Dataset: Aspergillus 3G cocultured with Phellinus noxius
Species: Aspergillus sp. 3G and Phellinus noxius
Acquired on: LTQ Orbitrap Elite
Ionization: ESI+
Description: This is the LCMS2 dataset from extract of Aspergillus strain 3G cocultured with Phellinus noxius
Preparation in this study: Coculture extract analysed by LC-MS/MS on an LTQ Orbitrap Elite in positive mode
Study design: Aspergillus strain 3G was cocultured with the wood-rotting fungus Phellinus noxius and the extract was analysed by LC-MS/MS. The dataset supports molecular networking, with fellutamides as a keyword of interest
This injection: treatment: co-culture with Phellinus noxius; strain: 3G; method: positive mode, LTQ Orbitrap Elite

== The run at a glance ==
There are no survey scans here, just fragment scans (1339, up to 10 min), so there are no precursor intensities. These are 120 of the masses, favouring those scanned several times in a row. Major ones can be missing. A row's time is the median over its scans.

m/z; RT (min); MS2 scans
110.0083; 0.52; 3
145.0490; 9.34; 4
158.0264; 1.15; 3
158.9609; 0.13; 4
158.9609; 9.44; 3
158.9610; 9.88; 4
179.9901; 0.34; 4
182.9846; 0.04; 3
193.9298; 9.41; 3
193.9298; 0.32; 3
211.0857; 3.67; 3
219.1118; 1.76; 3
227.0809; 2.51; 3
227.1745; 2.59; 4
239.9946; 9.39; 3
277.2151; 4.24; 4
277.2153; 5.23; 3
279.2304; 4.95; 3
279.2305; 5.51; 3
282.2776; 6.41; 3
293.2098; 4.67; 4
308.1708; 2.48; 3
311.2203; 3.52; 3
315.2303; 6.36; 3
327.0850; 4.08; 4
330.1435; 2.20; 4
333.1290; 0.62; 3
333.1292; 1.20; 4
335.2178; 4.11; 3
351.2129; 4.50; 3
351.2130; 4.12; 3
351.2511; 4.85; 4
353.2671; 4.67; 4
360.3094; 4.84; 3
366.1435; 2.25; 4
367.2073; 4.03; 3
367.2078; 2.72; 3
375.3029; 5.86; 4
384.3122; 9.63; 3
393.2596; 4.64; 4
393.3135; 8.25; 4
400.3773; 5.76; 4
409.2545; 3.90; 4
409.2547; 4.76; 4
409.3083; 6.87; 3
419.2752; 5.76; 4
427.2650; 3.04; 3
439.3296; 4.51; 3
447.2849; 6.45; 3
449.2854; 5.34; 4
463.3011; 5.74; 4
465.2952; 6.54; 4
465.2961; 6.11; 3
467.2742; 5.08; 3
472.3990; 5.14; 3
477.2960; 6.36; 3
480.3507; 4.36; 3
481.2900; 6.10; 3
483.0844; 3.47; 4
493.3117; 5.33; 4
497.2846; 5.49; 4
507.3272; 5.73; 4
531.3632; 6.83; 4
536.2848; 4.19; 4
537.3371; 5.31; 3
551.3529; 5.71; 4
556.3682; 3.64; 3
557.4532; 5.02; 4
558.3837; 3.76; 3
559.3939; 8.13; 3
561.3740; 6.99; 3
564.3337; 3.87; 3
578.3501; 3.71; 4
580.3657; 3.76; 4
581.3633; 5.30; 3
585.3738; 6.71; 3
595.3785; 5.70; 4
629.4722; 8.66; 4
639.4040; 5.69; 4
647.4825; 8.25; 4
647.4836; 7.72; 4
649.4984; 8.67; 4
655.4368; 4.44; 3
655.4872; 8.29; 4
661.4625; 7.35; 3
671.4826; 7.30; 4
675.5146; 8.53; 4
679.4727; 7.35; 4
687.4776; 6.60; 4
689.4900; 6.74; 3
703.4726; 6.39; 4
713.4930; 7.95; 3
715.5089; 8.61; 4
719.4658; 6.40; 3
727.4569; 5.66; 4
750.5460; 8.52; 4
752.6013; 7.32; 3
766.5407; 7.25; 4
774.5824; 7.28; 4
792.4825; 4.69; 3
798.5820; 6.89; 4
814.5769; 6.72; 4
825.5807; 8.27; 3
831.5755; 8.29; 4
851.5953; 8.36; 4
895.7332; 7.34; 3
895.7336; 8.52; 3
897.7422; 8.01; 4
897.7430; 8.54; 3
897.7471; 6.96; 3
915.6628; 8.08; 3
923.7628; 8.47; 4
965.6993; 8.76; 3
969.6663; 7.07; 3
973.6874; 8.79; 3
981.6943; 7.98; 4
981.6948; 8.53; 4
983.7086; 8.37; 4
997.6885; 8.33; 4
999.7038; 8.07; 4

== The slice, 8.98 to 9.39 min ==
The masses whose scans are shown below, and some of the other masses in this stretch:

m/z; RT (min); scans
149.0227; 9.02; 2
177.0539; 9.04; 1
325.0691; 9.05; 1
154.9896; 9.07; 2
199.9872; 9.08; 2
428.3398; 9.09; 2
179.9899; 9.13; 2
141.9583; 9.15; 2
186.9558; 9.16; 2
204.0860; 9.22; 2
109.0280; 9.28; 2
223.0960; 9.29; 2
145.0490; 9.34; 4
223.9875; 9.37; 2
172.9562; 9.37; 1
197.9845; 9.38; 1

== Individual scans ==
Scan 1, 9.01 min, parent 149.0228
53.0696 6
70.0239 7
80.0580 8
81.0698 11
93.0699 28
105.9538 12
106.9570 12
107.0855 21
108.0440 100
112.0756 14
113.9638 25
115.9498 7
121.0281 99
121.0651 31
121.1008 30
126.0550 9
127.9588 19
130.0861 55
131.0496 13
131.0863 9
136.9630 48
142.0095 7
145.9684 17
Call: Tentative composition C8H5O3+. May be an in-source fragment. Some main peaks are unassigned, so the spectrum may be mixed.

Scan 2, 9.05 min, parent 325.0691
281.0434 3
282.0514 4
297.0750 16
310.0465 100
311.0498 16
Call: [M+H]+ of C18H12O6; probably Sterigmatocystin, COc1cc2c(c3oc4cccc(O)c4c(=O)c13)C1C=COC1O2 or a near isomer. Estimated probability 0.88.
Chance of each structure for C18H12O6 [M+H]+: Sterigmatocystin, COc1cc2c(c3oc4cccc(O)c4c(=O)c13)C1C=COC1O2: 40% | something else: 60%
Peaks: 310.0465: C17H10O6+• | 297.0750: C17H13O5+ (CO lost)

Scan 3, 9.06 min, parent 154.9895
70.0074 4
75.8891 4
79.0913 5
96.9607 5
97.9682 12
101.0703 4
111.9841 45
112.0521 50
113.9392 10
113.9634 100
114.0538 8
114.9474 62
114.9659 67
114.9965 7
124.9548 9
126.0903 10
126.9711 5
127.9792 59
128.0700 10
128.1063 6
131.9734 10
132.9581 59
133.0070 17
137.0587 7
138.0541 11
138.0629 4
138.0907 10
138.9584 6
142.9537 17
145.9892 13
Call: Likely inorganic or metal-containing ion. Estimated probability 0.65.

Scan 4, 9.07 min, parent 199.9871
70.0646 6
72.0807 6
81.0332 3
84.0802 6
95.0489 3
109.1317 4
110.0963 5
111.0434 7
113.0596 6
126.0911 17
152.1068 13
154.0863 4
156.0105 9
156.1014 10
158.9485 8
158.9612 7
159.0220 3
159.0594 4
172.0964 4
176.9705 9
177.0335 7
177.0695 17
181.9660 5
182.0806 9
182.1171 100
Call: No annotation.

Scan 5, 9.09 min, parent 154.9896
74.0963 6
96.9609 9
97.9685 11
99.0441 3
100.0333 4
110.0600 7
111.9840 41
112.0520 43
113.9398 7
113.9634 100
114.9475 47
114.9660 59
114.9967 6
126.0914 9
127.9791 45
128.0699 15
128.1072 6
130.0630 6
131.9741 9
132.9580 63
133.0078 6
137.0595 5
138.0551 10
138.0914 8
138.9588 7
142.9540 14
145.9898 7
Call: Likely inorganic or metal-containing ion. Estimated probability 0.65.

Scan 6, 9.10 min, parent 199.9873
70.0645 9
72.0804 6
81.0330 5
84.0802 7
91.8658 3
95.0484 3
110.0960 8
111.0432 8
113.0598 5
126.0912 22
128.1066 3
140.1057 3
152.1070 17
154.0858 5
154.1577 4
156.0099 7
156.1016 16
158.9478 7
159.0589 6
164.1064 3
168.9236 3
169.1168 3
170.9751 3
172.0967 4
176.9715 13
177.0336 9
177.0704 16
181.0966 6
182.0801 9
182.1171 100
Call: No confident match or formula.

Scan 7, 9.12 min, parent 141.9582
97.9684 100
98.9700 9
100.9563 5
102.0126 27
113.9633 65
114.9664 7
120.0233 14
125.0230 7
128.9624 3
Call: Likely inorganic or metal-containing ion. Estimated probability 0.80.

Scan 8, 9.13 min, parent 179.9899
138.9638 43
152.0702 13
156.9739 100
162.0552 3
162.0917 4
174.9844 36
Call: Likely inorganic or metal-containing ion. Estimated probability 0.80.

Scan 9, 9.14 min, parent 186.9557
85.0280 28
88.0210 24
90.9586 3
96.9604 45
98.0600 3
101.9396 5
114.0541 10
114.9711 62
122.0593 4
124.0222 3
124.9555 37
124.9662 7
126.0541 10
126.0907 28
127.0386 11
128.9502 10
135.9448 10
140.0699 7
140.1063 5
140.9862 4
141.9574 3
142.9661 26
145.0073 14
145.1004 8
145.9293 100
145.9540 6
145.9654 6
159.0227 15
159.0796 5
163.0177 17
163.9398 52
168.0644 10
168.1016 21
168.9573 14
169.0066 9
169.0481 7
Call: Likely inorganic or metal-containing ion. This scan alone may not settle the call. Estimated probability 0.78.

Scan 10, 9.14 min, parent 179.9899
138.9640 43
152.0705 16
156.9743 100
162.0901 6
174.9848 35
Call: Likely inorganic or metal-containing ion. Estimated probability 0.80.

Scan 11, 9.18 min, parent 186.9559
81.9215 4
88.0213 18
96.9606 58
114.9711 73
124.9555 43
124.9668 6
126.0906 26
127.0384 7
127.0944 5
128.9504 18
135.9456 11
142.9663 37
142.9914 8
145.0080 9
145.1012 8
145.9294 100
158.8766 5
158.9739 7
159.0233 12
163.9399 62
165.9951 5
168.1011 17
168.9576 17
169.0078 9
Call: Likely inorganic or metal-containing ion. Estimated probability 0.80.

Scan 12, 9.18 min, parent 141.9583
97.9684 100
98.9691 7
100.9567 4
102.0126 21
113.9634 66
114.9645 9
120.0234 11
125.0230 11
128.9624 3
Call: Likely inorganic or metal-containing ion. Estimated probability 0.80.

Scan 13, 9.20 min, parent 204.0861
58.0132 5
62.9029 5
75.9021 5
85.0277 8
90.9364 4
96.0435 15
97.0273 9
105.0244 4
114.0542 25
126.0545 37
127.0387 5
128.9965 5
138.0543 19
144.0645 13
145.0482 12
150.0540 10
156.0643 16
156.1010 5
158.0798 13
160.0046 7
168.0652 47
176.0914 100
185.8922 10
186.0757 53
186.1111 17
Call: Ion formula C8H14NO5+; adduct and structure open. Estimated probability 1.00.
Chance of each structure for C8H15NO6 [M+H-H2O]+: CN(C=O)C1C(O)OC(CO)C(O)C1O: 11% | something else: 89%
Peaks: 186.0757: C8H12NO4+ (H2O lost) | 176.0914: C7H14NO4+ (CO lost) | 168.0652: C8H10NO3+ (2 H2O lost) | 156.0643: C7H10NO3+ (CH4O2 lost) | 150.0540: C8H8NO2+ (3 H2O lost) | 144.0645: C6H10NO3+ (C2H4O2 lost) | 138.0543: C7H8NO2+ | 127.0387: C6H7O3+ (C2H7NO2 lost) | 126.0545: C6H8NO2+ (C2H6O3 lost) | 114.0542: C5H8NO2+ (C3H6O3 lost) | 97.0273: C5H5O2+ (C3H9NO3 lost) | 96.0435: C5H6NO+ (C3H8O4 lost) | 85.0277: C4H5O2+ (C4H9NO3 lost)

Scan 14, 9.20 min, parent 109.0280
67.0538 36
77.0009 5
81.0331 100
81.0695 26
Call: Ion formula C6H5O2+; adduct and structure open. Estimated probability 1.00.
Chance of each structure: 5-Hydroxymethyl-2-furancarboxaldehyde, O=Cc1ccc(CO)o1 as [M+H-H2O]+: 41% | 1,4-benzoquinone, O=C1C=CC(=O)C=C1 as [M+H]+: 4% | something else: 55%
Peaks: 81.0331: C5H5O+ (CO lost)

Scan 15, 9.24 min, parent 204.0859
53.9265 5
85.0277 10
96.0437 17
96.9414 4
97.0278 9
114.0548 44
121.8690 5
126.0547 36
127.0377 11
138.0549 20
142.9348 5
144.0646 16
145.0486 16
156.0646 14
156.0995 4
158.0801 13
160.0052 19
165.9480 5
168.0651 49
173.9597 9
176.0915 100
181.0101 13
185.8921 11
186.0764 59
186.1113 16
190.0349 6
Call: Ion formula C8H14NO5+; adduct and structure open. Estimated probability 1.00.
Chance of each structure for C8H15NO6 [M+H-H2O]+: CN(C=O)C1C(O)OC(CO)C(O)C1O: 11% | something else: 89%
Peaks: 186.0764: C8H12NO4+ (H2O lost) | 176.0915: C7H14NO4+ (CO lost) | 168.0651: C8H10NO3+ (2 H2O lost) | 158.0801: C7H12NO3+ (CH2O2 lost) | 156.0646: C7H10NO3+ (CH4O2 lost) | 145.0486: C6H9O4+ (C2H5NO lost) | 144.0646: C6H10NO3+ (C2H4O2 lost) | 138.0549: C7H8NO2+ | 126.0547: C6H8NO2+ (C2H6O3 lost) | 114.0548: C5H8NO2+ (C3H6O3 lost) | 97.0278: C5H5O2+ (C3H9NO3 lost) | 96.0437: C5H6NO+ (C3H8O4 lost) | 85.0277: C4H5O2+ (C4H9NO3 lost)

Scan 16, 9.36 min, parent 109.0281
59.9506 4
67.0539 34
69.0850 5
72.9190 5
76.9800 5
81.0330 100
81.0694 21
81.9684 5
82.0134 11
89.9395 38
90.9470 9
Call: C6H5O2+; most likely C6H4O2 as [M+H]+. No structure assigned. Some main peaks are unassigned, so the spectrum may be mixed.

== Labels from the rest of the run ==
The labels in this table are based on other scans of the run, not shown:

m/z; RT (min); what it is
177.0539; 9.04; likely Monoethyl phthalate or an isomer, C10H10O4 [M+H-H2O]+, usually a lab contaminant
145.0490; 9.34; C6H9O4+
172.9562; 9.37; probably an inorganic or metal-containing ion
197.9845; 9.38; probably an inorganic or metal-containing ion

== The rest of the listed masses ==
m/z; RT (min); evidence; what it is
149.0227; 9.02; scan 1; tentatively C8H5O3+ (the spectrum may be mixed)
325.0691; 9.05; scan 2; likely Sterigmatocystin or an isomer, C18H12O6 [M+H]+
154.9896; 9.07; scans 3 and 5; probably an inorganic or metal-containing ion
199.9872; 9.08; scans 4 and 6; unassigned
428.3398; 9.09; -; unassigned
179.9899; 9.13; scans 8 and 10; probably an inorganic or metal-containing ion
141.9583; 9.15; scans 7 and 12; probably an inorganic or metal-containing ion
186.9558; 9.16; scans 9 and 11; probably an inorganic or metal-containing ion
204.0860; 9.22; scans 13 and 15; C8H14NO5+
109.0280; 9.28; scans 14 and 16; probably C6H4O2 [M+H]+ (the spectrum may be mixed)
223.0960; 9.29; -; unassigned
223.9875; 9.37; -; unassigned